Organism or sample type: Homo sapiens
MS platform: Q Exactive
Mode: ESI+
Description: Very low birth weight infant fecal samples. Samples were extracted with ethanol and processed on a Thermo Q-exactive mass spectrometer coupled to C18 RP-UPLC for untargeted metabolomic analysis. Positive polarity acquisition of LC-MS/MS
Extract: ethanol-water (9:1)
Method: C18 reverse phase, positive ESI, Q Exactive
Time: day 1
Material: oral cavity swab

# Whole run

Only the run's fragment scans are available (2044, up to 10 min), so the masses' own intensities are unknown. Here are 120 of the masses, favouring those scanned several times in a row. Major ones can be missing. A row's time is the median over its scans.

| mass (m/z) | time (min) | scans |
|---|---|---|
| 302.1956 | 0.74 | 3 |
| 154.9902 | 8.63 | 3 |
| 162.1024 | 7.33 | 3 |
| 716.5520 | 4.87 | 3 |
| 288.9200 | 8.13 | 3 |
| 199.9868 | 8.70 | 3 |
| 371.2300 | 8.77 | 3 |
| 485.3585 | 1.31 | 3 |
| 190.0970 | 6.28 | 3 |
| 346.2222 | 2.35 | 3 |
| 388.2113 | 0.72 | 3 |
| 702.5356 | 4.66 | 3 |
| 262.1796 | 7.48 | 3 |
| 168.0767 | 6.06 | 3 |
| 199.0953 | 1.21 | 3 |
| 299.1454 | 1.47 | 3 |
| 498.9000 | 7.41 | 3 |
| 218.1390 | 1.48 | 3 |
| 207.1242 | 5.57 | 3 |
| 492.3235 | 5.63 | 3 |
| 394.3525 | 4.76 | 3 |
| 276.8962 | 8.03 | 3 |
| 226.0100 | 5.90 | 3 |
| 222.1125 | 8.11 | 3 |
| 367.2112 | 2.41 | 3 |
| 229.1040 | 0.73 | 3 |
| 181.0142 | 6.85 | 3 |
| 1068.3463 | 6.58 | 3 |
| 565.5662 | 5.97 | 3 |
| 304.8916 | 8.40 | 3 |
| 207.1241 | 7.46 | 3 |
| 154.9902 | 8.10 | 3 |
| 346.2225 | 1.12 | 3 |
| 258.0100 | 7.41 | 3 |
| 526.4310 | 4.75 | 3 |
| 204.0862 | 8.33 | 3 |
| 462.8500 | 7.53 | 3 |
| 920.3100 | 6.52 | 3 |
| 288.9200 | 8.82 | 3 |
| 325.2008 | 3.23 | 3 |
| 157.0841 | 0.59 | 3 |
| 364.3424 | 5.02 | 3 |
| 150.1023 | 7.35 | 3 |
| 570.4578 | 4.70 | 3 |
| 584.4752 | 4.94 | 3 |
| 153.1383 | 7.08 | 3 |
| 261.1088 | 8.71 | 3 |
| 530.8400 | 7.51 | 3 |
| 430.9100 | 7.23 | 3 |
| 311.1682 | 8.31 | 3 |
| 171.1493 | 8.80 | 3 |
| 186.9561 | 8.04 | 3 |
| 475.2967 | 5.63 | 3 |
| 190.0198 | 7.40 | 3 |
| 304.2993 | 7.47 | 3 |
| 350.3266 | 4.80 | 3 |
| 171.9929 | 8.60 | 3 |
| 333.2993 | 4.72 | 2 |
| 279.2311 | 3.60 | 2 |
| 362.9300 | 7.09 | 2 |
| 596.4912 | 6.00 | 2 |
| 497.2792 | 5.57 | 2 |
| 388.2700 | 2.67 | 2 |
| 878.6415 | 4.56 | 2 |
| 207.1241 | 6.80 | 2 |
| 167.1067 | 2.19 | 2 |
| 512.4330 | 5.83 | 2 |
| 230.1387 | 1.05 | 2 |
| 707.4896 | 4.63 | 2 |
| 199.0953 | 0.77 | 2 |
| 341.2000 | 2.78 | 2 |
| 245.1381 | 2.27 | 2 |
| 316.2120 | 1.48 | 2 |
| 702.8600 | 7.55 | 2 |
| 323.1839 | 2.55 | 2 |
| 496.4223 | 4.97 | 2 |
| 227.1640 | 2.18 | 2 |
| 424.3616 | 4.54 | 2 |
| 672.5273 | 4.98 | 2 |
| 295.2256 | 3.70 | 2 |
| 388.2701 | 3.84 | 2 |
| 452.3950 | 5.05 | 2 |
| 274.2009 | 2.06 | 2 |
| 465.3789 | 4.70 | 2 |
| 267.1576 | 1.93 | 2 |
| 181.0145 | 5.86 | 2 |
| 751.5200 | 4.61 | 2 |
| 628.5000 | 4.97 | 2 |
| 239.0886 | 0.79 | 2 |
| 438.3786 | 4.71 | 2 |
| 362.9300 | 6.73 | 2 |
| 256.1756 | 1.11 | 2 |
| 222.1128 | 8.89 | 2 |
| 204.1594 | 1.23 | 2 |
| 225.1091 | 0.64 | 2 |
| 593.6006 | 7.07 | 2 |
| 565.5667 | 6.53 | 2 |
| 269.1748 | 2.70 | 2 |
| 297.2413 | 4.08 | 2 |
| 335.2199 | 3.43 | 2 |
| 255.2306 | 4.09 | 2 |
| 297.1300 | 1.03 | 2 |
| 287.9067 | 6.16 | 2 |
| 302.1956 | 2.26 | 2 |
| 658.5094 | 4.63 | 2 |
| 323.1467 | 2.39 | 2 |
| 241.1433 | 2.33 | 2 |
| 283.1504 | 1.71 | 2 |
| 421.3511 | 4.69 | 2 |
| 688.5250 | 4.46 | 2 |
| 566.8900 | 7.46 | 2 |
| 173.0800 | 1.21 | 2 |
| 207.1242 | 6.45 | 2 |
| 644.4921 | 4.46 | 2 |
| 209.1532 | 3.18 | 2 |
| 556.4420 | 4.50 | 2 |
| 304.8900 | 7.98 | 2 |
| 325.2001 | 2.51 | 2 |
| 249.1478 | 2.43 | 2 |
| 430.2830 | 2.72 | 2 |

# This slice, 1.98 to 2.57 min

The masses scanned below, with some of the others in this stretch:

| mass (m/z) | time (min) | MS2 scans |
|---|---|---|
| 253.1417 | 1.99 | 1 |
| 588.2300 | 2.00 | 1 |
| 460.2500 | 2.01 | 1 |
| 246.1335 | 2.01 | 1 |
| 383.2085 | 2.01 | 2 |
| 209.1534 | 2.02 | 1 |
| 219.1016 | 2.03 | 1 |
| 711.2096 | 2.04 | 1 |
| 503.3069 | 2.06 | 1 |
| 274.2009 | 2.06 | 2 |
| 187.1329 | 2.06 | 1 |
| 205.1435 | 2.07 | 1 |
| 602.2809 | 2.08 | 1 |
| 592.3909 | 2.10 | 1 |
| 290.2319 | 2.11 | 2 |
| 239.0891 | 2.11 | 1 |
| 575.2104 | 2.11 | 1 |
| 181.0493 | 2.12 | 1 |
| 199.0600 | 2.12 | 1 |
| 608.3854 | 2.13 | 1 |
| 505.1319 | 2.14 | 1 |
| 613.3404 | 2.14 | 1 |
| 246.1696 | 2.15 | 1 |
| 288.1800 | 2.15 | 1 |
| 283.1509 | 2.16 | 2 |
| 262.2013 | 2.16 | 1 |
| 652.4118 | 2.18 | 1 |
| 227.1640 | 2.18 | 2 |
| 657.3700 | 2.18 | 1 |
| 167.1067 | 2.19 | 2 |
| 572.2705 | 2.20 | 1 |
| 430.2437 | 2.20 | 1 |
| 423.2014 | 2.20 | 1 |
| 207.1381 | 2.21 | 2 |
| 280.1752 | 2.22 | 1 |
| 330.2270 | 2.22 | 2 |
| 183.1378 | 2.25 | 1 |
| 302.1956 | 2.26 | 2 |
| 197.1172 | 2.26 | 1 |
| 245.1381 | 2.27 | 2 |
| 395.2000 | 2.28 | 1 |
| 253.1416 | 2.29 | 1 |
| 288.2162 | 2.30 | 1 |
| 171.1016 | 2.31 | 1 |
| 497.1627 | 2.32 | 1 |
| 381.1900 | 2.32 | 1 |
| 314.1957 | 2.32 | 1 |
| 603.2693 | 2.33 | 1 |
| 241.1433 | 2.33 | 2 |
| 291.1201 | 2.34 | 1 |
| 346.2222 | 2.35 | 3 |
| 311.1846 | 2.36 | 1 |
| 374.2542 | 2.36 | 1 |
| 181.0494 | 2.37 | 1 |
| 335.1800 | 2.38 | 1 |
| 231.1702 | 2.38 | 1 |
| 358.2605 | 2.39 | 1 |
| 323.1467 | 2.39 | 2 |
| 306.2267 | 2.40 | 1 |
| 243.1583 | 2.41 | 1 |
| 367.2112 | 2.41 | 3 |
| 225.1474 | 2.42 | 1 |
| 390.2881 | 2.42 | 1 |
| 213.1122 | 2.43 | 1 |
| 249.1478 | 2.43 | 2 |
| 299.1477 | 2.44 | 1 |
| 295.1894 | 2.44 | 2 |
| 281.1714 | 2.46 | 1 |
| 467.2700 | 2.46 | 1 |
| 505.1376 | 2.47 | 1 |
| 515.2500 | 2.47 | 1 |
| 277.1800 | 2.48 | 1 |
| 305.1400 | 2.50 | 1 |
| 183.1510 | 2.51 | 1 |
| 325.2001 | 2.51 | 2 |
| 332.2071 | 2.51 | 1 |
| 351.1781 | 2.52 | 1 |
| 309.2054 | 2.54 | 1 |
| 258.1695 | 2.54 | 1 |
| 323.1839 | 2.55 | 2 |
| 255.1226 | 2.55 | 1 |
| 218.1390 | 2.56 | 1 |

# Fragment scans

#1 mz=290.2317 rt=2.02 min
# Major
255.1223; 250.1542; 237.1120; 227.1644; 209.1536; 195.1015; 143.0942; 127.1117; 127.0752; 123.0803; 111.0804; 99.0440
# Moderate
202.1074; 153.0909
Tentative composition C15H32NO4+.
Assigned peaks: 227.1644: C13H23O3+ | 209.1536: C13H21O2+ | 153.0909: C9H13O2+ | 127.1117: C8H15O+ | 127.0752: C7H11O2+ | 123.0803: C8H11O+ | 111.0804: C7H11O+ | 99.0440: C5H7O2+

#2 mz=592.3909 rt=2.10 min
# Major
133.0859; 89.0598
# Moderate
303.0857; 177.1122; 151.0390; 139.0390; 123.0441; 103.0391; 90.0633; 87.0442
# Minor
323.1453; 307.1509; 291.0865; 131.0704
Likely formula C26H54O13 ([M+NH4]+, ion C26H58NO13+).
Assigned peaks: 177.1122: C8H17O4+ | 151.0390: C8H7O3+ | 139.0390: C7H7O3+ | 133.0859: C6H13O3+ | 123.0441: C7H7O2+ | 103.0391: C4H7O3+ | 89.0598: C4H9O2+ | 87.0442: C4H7O2+

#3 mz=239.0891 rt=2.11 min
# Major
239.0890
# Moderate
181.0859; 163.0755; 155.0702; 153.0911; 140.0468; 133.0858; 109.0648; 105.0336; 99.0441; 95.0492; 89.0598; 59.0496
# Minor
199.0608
Tentative composition C10H16NaO5+. This spectrum alone may not be enough to confirm it.
Assigned peaks: 239.0890: C10H16NaO5+ (precursor) | 181.0859: C10H13O3+ | 163.0755: C10H11O2+ | 155.0702: C8H11O3+ | 153.0911: C9H13O2+ | 140.0468: C7H8O3+• | 133.0858: C6H13O3+ | 109.0648: C7H9O+ | 105.0336: C7H5O+ | 99.0441: C5H7O2+ | 95.0492: C6H7O+ | 89.0598: C4H9O2+ | 59.0496: C3H7O+

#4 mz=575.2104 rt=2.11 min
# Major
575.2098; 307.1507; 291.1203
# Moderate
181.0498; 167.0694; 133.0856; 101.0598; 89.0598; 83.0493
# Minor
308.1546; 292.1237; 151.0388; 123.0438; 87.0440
Likely Lyoniside, COc1cc(C2c3c(cc(OC)c(O)c3OC)CC(CO)C2COC2OCC(O)C(O)C2O)cc(OC)c1O or a close isomer (C27H36O12, [M+Na]+).
Ranked candidates for C27H36O12 [M+Na]+: Lyoniside, COc1cc(C2c3c(cc(OC)c(O)c3OC)CC(CO)C2COC2OCC(O)C(O)C2O)cc(OC)c1O 0.36 | something else 0.64
Assigned peaks: 575.2098: C27H36NaO12+ (precursor) | 307.1507: C15H24NaO5+ | 291.1203: C14H20NaO5+ | 181.0498: C9H9O4+ | 167.0694: C9H11O3+ | 151.0388: C8H7O3+ | 133.0856: C6H13O3+ | 123.0438: C7H7O2+ | 101.0598: C5H9O2+ | 89.0598: C4H9O2+ | 87.0440: C4H7O2+ | 83.0493: C5H7O+

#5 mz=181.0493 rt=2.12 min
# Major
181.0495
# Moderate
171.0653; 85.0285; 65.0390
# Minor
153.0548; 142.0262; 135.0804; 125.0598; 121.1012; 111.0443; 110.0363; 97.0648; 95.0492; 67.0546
[M+H-H2O]+ of C9H10O5; best candidate, uncertain: Syringic acid, COc1cc(C(=O)O)cc(OC)c1O.
Ranked candidates for C9H10O5 [M+H-H2O]+: Syringic acid, COc1cc(C(=O)O)cc(OC)c1O 0.57 | 3-Hydroxy-4,5-dimethoxybenzoic acid, COc1cc(C(=O)O)cc(O)c1OC 0.05 | something else 0.38
Assigned peaks: 181.0495: C9H9O4+ (precursor) | 153.0548: C8H9O3+ | 142.0262: C6H6O4+• | 125.0598: C7H9O2+ | 111.0443: C6H7O2+ | 110.0363: C6H6O2+• | 97.0648: C6H9O+ | 95.0492: C6H7O+ | 85.0285: C4H5O2+ | 67.0546: C5H7+ | 65.0390: C5H5+

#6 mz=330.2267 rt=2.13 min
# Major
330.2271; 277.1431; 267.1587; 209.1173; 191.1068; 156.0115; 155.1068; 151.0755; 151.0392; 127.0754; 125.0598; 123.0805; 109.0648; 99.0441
Tentative composition C17H32NO5+.
Assigned peaks: 330.2271: C17H32NO5+ (precursor) | 267.1587: C15H23O4+ | 155.1068: C9H15O2+ | 151.0755: C9H11O2+ | 151.0392: C8H7O3+ | 127.0754: C7H11O2+ | 125.0598: C7H9O2+ | 123.0805: C8H11O+ | 109.0648: C7H9O+ | 99.0441: C5H7O2+

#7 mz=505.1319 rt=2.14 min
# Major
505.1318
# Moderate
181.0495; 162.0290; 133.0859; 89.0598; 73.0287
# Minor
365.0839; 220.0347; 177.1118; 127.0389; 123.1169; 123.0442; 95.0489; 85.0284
[M+Na]+ of C22H26O12; a weak lead is 4-Hydroxy-2-methoxyphenol 1-O-(6-O-syringoyl)glucoside, COc1cc(O)ccc1OC1OC(COC(=O)c2cc(OC)c(O)c(OC)c2)C(O)C(O)C1O or something close to it.
Ranked candidates for C22H26O12 [M+Na]+: 4-Hydroxy-2-methoxyphenol 1-O-(6-O-syringoyl)glucoside, COc1cc(O)ccc1OC1OC(COC(=O)c2cc(OC)c(O)c(OC)c2)C(O)C(O)C1O 0.18 | COc1cc(OC2OC(COC(=O)c3cc(OC)c(O)c(OC)c3)C(O)C(O)C2O)ccc1O 0.12 | something else 0.70
Assigned peaks: 505.1318: C22H26NaO12+ (precursor) | 365.0839: C15H18NaO9+ | 220.0347: C9H9NaO5+• | 181.0495: C9H9O4+ | 177.1118: C8H17O4+ | 162.0290: C7H7NaO3+• | 133.0859: C6H13O3+ | 127.0389: C6H7O3+ | 123.1169: C9H15+ | 123.0442: C7H7O2+ | 95.0489: C6H7O+ | 89.0598: C4H9O2+ | 85.0284: C4H5O2+ | 73.0287: C3H5O2+

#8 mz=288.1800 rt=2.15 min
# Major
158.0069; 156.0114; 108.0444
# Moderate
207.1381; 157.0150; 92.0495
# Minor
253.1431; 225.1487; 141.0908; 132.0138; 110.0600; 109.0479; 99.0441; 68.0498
Tentative composition C14H26NO5+. A better scan would help confirm this.

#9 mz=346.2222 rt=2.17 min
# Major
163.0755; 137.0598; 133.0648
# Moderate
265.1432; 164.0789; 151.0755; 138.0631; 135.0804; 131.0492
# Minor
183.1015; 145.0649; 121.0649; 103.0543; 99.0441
Likely formula C17H28O6 ([M+NH4]+, ion C17H32NO6+).
Assigned peaks: 265.1432: C15H21O4+ | 163.0755: C10H11O2+ | 151.0755: C9H11O2+ | 137.0598: C8H9O2+ | 135.0804: C9H11O+ | 133.0648: C9H9O+ | 131.0492: C9H7O+ | 99.0441: C5H7O2+

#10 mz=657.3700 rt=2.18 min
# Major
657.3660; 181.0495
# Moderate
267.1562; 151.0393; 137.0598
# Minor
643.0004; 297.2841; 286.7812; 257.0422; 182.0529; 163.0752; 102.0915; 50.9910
Likely HO-PEG14-OH, OCCOCCOCCOCCOCCOCCOCCOCCOCCOCCOCCOCCOCCOCCO (C28H58O15, [M+Na]+). A better scan would help confirm this.
Ranked candidates for C28H58O15 [M+Na]+: HO-PEG14-OH, OCCOCCOCCOCCOCCOCCOCCOCCOCCOCCOCCOCCOCCOCCO 0.72 | something else 0.28
Assigned peaks: 657.3660: C28H58NaO15+ (precursor) | 181.0495: C9H9O4+ | 163.0752: C10H11O2+ | 151.0393: C8H7O3+ | 137.0598: C8H9O2+

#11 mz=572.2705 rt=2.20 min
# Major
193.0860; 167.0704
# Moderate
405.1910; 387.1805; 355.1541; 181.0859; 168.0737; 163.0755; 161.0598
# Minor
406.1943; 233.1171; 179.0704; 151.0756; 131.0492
[M+NH4]+ of C27H38O12; a weak lead is Ssioriside, COc1cc(CC(CO)C(COC2OCC(O)C(O)C2O)Cc2cc(OC)c(O)c(OC)c2)cc(OC)c1O or something close to it. Likely class: Lignan glycosides.
Assigned peaks: 405.1910: C22H29O7+ | 233.1171: C14H17O3+ | 193.0860: C11H13O3+ | 181.0859: C10H13O3+ | 179.0704: C10H11O3+ | 167.0704: C9H11O3+ | 163.0755: C10H11O2+ | 161.0598: C10H9O2+ | 151.0756: C9H11O2+ | 131.0492: C9H7O+

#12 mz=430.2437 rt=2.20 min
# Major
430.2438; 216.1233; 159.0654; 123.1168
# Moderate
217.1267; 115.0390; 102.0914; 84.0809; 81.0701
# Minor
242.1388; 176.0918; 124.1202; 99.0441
Likely COC(=O)CCC(=O)OCCN1C(C)(C)CC(OC(=O)CCC(=O)OC)CC1(C)C (C21H35NO8, [M+H]+). Likely class: Carboxylic acids and derivatives.
Ranked candidates for C21H35NO8 [M+H]+: COC(=O)CCC(=O)OCCN1C(C)(C)CC(OC(=O)CCC(=O)OC)CC1(C)C 0.78 | something else 0.22
Assigned peaks: 430.2438: C21H36NO8+ (precursor) | 242.1388: C12H20NO4+ | 216.1233: C10H18NO4+ | 176.0918: C7H14NO4+ | 159.0654: C7H11O4+ (*CCOC(=O)CCC(=O)OC) | 123.1168: C9H15+ | 115.0390: C5H7O3+ (*C(=O)CCC(=O)OC) | 102.0914: C5H12NO+ | 99.0441: C5H7O2+ | 84.0809: C5H10N+ tetrahydropyridinium (piperidine type) | 81.0701: C6H9+

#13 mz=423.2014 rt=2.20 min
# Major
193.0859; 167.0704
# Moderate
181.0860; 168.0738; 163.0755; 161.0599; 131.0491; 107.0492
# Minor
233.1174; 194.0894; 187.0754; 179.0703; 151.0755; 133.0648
[M+H]+ of C22H30O8; best candidate, uncertain: 5,5'-Dimethoxysecoisolariciresinol, COc1cc(CC(CO)C(CO)Cc2cc(OC)c(O)c(OC)c2)cc(OC)c1O.
Ranked candidates for C22H30O8 [M+H]+: 5,5'-Dimethoxysecoisolariciresinol, COc1cc(CC(CO)C(CO)Cc2cc(OC)c(O)c(OC)c2)cc(OC)c1O 0.56 | COc1cc(CC(O)C(O)CC(O)CCc2cc(OC)c(O)c(OC)c2)ccc1O 0.04 | something else 0.40
Assigned peaks: 193.0859: C11H13O3+ | 181.0860: C10H13O3+ | 167.0704: C9H11O3+ | 163.0755: C10H11O2+ | 161.0599: C10H9O2+ | 131.0491: C9H7O+ | 107.0492: C7H7O+

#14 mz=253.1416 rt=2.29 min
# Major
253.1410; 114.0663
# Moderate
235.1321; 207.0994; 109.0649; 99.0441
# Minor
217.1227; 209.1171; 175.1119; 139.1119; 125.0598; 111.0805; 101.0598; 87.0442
Neutral losses: H2O to 235.1321, C2H6O to 207.0994. By mass alone: 87.0442 C4H7O2+. Formula: undetermined. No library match.

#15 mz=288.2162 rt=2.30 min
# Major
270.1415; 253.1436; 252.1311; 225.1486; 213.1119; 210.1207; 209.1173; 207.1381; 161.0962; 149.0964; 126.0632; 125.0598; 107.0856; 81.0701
The ion is C15H30NO4+. A better scan would help confirm this.
Assigned peaks: 225.1486: C13H21O3+ | 207.1381: C13H19O2+ | 149.0964: C10H13O+ | 125.0598: C7H9O2+ | 107.0856: C8H11+ | 81.0701: C6H9+

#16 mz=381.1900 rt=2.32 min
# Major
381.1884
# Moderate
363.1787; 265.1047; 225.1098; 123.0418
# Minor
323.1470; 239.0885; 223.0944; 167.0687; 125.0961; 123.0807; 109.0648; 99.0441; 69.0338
Likely formula C18H30O7 ([M+Na]+, ion C18H30NaO7+). A better scan would help confirm this.
Assigned peaks: 381.1884: C18H30NaO7+ (precursor) | 363.1787: C18H28NaO6+ | 265.1047: C12H18NaO5+ | 239.0885: C10H16NaO5+ | 225.1098: C10H18NaO4+ | 223.0944: C10H16NaO4+ | 167.0687: C7H12NaO3+ | 125.0961: C8H13O+ | 123.0807: C8H11O+ | 123.0418: C5H8NaO2+ | 109.0648: C7H9O+ | 99.0441: C5H7O2+ | 69.0338: C4H5O+

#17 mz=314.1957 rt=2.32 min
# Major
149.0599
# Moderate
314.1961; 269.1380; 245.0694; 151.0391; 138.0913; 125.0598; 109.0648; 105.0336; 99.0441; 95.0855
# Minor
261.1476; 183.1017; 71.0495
Tentative composition C16H28NO5+.
Assigned peaks: 314.1961: C16H28NO5+ (precursor) | 269.1380: C14H21O5+ | 261.1476: C16H21O3+ | 183.1017: C10H15O3+ | 151.0391: C8H7O3+ | 149.0599: C9H9O2+ | 125.0598: C7H9O2+ | 109.0648: C7H9O+ | 105.0336: C7H5O+ | 99.0441: C5H7O2+ | 95.0855: C7H11+ | 71.0495: C4H7O+

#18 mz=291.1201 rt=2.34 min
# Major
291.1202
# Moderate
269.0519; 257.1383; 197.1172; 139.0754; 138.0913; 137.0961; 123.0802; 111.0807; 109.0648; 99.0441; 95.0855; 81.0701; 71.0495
Likely formula C14H20O5 ([M+Na]+, ion C14H20NaO5+). A better scan would help confirm this.
Assigned peaks: 291.1202: C14H20NaO5+ (precursor) | 197.1172: C11H17O3+ | 139.0754: C8H11O2+ | 137.0961: C9H13O+ | 123.0802: C8H11O+ | 111.0807: C7H11O+ | 109.0648: C7H9O+ | 99.0441: C5H7O2+ | 95.0855: C7H11+ | 81.0701: C6H9+ | 71.0495: C4H7O+

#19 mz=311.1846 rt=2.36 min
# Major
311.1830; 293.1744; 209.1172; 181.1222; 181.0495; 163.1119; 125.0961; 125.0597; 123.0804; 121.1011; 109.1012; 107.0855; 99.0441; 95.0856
Comes out with scan 9, and together they fit one molecule, C17H28O6, as [M+NH4]+ there and [M+H-H2O]+ here. The ion is then C17H27O5+.
Assigned peaks: 311.1830: C17H27O5+ (precursor) | 293.1744: C17H25O4+ | 209.1172: C12H17O3+ | 181.1222: C11H17O2+ | 181.0495: C9H9O4+ | 163.1119: C11H15O+ | 125.0961: C8H13O+ | 125.0597: C7H9O2+ | 123.0804: C8H11O+ | 121.1011: C9H13+ | 109.1012: C8H13+ | 107.0855: C8H11+ | 99.0441: C5H7O2+ | 95.0856: C7H11+

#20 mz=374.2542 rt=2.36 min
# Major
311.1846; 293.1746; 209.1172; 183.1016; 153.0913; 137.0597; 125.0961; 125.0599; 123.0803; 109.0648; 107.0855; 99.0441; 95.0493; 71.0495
Tentative composition C19H36NO6+.
Assigned peaks: 311.1846: C17H27O5+ | 293.1746: C17H25O4+ | 183.1016: C10H15O3+ | 153.0913: C9H13O2+ | 137.0597: C8H9O2+ | 125.0961: C8H13O+ | 125.0599: C7H9O2+ | 123.0803: C8H11O+ | 109.0648: C7H9O+ | 107.0855: C8H11+ | 99.0441: C5H7O2+ | 95.0493: C6H7O+ | 71.0495: C4H7O+

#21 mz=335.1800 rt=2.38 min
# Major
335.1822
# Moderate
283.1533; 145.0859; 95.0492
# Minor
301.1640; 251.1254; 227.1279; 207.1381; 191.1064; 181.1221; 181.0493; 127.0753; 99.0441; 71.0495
By mass alone: 71.0495 C4H7O+. Formula: undetermined. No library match.

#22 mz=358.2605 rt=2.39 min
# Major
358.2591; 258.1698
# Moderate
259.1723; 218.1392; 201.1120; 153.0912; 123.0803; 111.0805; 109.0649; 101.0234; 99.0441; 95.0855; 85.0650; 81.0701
Tentative composition C19H36NO5+. A better scan would help confirm this.
Assigned peaks: 358.2591: C19H36NO5+ (precursor) | 258.1698: C13H24NO4+ | 218.1392: C10H20NO4+ | 201.1120: C10H17O4+ | 153.0912: C9H13O2+ | 123.0803: C8H11O+ | 111.0805: C7H11O+ | 109.0649: C7H9O+ | 101.0234: C4H5O3+ | 99.0441: C5H7O2+ | 95.0855: C7H11+ | 85.0650: C5H9O+ | 81.0701: C6H9+

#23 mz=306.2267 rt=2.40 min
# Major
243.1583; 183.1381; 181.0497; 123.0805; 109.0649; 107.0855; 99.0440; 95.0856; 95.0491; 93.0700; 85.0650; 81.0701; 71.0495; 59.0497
Tentative composition C15H32NO5+. Another ion of the same compound would help confirm this.
Assigned peaks: 243.1583: C13H23O4+ | 123.0805: C8H11O+ | 109.0649: C7H9O+ | 107.0855: C8H11+ | 99.0440: C5H7O2+ | 95.0856: C7H11+ | 95.0491: C6H7O+ | 93.0700: C7H9+ | 85.0650: C5H9O+ | 81.0701: C6H9+ | 71.0495: C4H7O+ | 59.0497: C3H7O+

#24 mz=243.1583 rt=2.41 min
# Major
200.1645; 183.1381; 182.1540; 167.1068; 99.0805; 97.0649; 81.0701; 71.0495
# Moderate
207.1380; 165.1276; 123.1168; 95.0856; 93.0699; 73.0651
Likely formula C13H22O4 ([M+H]+, ion C13H23O4+). A better scan would help confirm this.
Assigned peaks: 207.1380: C13H19O2+ | 183.1381: C11H19O2+ | 167.1068: C10H15O2+ | 165.1276: C11H17O+ | 123.1168: C9H15+ | 99.0805: C6H11O+ | 97.0649: C6H9O+ | 95.0856: C7H11+ | 93.0699: C7H9+ | 81.0701: C6H9+ | 73.0651: C4H9O+ | 71.0495: C4H7O+

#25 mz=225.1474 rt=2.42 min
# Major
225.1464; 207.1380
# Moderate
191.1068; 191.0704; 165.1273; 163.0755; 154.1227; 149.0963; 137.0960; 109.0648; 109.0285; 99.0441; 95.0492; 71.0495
Neutral losses: H2O to 207.1380, C2H4O2 to 165.1273. By mass alone: 71.0495 C4H7O+. Formula: undetermined. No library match.

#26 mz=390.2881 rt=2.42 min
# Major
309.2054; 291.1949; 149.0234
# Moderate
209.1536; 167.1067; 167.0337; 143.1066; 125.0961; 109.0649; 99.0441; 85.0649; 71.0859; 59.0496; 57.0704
By mass alone: 71.0859 C5H11+, 59.0496 C3H7O+, 57.0704 C4H9+. Formula: undetermined. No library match.

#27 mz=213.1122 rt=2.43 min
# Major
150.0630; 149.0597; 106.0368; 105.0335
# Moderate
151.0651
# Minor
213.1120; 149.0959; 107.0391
The ion is C11H17O4+. A better scan would help confirm this. Some main peaks are unassigned, so the spectrum may be mixed.

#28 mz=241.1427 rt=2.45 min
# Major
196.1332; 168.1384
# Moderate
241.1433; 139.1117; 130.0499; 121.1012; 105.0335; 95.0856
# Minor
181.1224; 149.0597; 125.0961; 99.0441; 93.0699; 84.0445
Tentative composition C13H21O4+. Some main peaks are unassigned, so the spectrum may be mixed.

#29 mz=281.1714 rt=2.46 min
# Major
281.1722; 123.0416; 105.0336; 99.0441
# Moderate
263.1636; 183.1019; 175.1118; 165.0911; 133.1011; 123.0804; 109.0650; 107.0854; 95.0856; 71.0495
By mass alone: 95.0856 C7H11+, 71.0495 C4H7O+. Formula: undetermined. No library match.

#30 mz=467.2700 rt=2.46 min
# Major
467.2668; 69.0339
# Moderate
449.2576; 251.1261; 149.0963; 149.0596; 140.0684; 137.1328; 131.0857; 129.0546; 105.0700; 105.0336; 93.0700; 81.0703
By mass alone: 137.1328 C10H17+, 131.0857 C10H11+, 105.0700 C8H9+, 93.0700 C7H9+, 81.0703 C6H9+, 69.0339 C4H5O+. Candidate ion formulas, none certain: C19H39N4O9+ 0.20. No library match.

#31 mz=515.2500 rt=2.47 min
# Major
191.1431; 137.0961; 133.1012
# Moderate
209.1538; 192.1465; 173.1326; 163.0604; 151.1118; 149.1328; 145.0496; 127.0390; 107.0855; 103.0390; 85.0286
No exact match. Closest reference: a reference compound, CC1=C(C=CC(C)OC2OC(CO)C(O)C(O)C2OC2OCC(O)(CO)C2O)C(C)(C)CC(=O)C1 ([M+H]+ 503.2487), shifted by +12.0000 (+C). So [M+H]+ of C25H38O11. The scaffold is a hypothesis.
Assigned peaks: 209.1538: C13H21O2+ | 191.1431: C13H19O+ | 173.1326: C13H17+ | 151.1118: C10H15O+ | 149.1328: C11H17+ | 145.0496: C6H9O4+ | 137.0961: C9H13O+ | 133.1012: C10H13+ | 107.0855: C8H11+ | 85.0286: C4H5O2+

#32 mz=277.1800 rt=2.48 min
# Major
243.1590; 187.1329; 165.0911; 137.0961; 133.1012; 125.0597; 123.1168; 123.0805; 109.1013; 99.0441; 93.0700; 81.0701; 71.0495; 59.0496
The ion is C17H25O3+.
Assigned peaks: 187.1329: C10H19O3+ | 165.0911: C10H13O2+ | 137.0961: C9H13O+ | 133.1012: C10H13+ | 125.0597: C7H9O2+ | 123.1168: C9H15+ | 123.0805: C8H11O+ | 109.1013: C8H13+ | 99.0441: C5H7O2+ | 93.0700: C7H9+ | 81.0701: C6H9+ | 71.0495: C4H7O+ | 59.0496: C3H7O+

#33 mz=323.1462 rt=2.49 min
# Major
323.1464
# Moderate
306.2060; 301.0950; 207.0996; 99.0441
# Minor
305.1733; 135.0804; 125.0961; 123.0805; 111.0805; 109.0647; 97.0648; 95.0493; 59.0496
Likely formula C15H24O6 ([M+Na]+, ion C15H24NaO6+).
Assigned peaks: 323.1464: C15H24NaO6+ (precursor) | 207.0996: C10H16NaO3+ | 135.0804: C9H11O+ | 125.0961: C8H13O+ | 123.0805: C8H11O+ | 111.0805: C7H11O+ | 109.0647: C7H9O+ | 99.0441: C5H7O2+ | 97.0648: C6H9O+ | 95.0493: C6H7O+ | 59.0496: C3H7O+

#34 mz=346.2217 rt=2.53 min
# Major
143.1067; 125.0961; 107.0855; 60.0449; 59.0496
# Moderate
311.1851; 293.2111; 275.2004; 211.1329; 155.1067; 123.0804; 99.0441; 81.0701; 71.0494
Tentative composition C17H32NO6+. A better scan would help confirm this.
Assigned peaks: 311.1851: C17H27O5+ | 211.1329: C12H19O3+ | 155.1067: C9H15O2+ | 143.1067: C8H15O2+ | 125.0961: C8H13O+ | 123.0804: C8H11O+ | 107.0855: C8H11+ | 99.0441: C5H7O2+ | 81.0701: C6H9+ | 71.0494: C4H7O+ | 59.0496: C3H7O+

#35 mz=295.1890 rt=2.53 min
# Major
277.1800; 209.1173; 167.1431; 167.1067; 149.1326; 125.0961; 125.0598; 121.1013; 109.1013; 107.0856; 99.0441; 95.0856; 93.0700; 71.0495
Likely formula C17H26O4 ([M+H]+, ion C17H27O4+).
Assigned peaks: 277.1800: C17H25O3+ | 209.1173: C12H17O3+ | 167.1431: C11H19O+ | 167.1067: C10H15O2+ | 149.1326: C11H17+ | 125.0961: C8H13O+ | 125.0598: C7H9O2+ | 121.1013: C9H13+ | 109.1013: C8H13+ | 107.0856: C8H11+ | 99.0441: C5H7O2+ | 95.0856: C7H11+ | 93.0700: C7H9+ | 71.0495: C4H7O+

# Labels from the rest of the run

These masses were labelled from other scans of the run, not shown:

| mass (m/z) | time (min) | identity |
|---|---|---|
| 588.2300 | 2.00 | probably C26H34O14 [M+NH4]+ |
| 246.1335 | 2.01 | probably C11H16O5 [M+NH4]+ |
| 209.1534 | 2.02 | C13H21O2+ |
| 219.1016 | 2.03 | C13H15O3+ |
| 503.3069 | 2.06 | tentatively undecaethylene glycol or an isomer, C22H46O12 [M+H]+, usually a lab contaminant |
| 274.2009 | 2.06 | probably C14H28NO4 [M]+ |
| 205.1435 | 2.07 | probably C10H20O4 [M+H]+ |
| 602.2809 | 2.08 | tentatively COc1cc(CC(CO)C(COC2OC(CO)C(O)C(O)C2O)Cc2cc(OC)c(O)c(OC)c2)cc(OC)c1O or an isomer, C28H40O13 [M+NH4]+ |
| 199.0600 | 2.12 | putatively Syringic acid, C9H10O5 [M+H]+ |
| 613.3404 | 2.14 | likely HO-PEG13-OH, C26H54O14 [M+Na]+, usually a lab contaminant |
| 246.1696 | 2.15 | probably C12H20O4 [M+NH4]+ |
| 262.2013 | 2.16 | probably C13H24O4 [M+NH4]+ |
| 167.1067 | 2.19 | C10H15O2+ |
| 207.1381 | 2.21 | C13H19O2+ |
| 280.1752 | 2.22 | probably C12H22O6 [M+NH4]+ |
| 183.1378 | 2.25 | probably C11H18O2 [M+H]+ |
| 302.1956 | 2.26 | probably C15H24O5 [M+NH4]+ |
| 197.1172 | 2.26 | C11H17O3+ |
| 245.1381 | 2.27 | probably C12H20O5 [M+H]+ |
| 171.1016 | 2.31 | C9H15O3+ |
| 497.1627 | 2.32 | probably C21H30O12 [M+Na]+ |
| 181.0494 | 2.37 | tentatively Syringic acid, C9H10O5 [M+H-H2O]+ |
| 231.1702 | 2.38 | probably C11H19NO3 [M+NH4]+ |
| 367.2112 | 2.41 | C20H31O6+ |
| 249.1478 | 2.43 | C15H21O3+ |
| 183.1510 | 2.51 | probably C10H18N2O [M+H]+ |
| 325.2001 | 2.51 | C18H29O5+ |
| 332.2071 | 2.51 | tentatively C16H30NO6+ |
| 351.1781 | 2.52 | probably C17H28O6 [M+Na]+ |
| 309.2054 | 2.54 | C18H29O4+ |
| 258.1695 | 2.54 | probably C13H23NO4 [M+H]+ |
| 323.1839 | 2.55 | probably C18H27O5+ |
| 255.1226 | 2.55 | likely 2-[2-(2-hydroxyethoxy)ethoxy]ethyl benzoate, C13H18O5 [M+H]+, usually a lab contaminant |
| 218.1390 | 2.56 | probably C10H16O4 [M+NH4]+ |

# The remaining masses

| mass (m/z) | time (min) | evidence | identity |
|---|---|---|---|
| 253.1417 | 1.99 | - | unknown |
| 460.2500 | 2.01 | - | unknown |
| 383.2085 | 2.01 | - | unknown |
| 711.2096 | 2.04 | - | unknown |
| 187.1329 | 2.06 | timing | probably [M+H-H2O]+ of the molecule that gives 205.1435 (C10H20O4) |
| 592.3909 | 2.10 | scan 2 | probably C26H54O13 [M+NH4]+ |
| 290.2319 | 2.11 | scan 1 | tentatively C15H32NO4+ |
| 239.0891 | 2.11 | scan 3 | tentatively C10H16NaO5+ |
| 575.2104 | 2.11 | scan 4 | likely Lyoniside or an isomer, C27H36O12 [M+Na]+ |
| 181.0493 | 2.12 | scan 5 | tentatively Syringic acid, C9H10O5 [M+H-H2O]+ |
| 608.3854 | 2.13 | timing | probably [M+NH4]+ of the molecule that gives 613.3404 (likely HO-PEG13-OH), usually a lab contaminant |
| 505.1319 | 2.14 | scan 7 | tentatively 4-Hydroxy-2-methoxyphenol 1-O-(6-O-syringoyl)glucoside or an isomer, C22H26O12 [M+Na]+ |
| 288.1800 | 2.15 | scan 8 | tentatively C14H26NO5+ |
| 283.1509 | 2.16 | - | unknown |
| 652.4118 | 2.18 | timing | probably [M+NH4]+ of the molecule that gives 657.3700 (likely HO-PEG14-OH), usually a lab contaminant |
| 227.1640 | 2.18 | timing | probably [M+H-H2O]+ of the molecule that gives 262.2013 (C13H24O4) |
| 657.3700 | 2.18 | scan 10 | likely HO-PEG14-OH, C28H58O15 [M+Na]+, usually a lab contaminant |
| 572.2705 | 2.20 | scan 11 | tentatively Ssioriside or an isomer, C27H38O12 [M+NH4]+ |
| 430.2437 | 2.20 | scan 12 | likely COC(=O)CCC(=O)OCCN1C(C)(C)CC(OC(=O)CCC(=O)OC)CC1(C)C, C21H35NO8 [M+H]+, usually a lab contaminant |
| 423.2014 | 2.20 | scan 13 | tentatively 5,5'-Dimethoxysecoisolariciresinol, C22H30O8 [M+H]+ |
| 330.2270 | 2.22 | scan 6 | tentatively C17H32NO5+ |
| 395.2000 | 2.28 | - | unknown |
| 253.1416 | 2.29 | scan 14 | unknown |
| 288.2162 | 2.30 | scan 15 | probably C15H30NO4+ |
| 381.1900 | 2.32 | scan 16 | probably C18H30O7 [M+Na]+ |
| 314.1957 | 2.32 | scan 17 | tentatively C16H28NO5+ |
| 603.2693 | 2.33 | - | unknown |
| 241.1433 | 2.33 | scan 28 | tentatively C13H21O4+ (the spectrum may be mixed) |
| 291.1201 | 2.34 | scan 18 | probably C14H20O5 [M+Na]+ |
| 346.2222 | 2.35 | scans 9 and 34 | probably C17H28O6 [M+NH4]+ |
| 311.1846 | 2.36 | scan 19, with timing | probably [M+H-H2O]+ of the molecule that gives 346.2222 (C17H28O6) |
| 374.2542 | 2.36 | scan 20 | tentatively C19H36NO6+ |
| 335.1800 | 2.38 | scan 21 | unknown |
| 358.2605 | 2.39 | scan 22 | tentatively C19H36NO5+ |
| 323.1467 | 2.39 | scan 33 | probably C15H24O6 [M+Na]+ |
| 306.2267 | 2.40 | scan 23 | tentatively C15H32NO5+ |
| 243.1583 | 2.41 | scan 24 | probably C13H22O4 [M+H]+ |
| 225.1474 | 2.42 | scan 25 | unknown |
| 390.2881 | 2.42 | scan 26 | unknown |
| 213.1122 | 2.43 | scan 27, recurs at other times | probably C11H17O4+ (the spectrum may be mixed) (perhaps background, or a peak's tail) |
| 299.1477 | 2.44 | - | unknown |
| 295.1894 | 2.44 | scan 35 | probably C17H26O4 [M+H]+ |
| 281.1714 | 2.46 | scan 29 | unknown |
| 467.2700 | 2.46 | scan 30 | unknown |
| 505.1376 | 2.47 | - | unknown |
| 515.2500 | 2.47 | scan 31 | probably C25H38O11 [M+H]+ |
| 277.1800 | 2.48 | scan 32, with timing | probably [M+H-H2O]+ of the molecule that gives 295.1894 (C17H26O4) |
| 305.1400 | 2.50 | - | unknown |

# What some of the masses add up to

- At 2.07 min, 2 masses probably come from one molecule, C10H20O4: 205.1435 [M+H]+ and 187.1329 [M+H-H2O]+.
- At 2.14 min, 2 masses probably come from one molecule, likely HO-PEG13-OH (C26H54O14), usually a lab contaminant: 613.3404 [M+Na]+ and 608.3854 [M+NH4]+.
- At 2.16 min, 2 masses probably come from one molecule, C13H24O4: 262.2013 [M+NH4]+ and 227.1640 [M+H-H2O]+.
- At 2.18 min, 2 masses probably come from one molecule, likely HO-PEG14-OH (C28H58O15), usually a lab contaminant: 657.3700 [M+Na]+ and 652.4118 [M+NH4]+.
- At 2.35 min, 2 masses probably come from one molecule, C17H28O6: 346.2222 [M+NH4]+ and 311.1846 [M+H-H2O]+.
- At 2.44 min, 2 masses probably come from one molecule, C17H26O4: 295.1894 [M+H]+ and 277.1800 [M+H-H2O]+.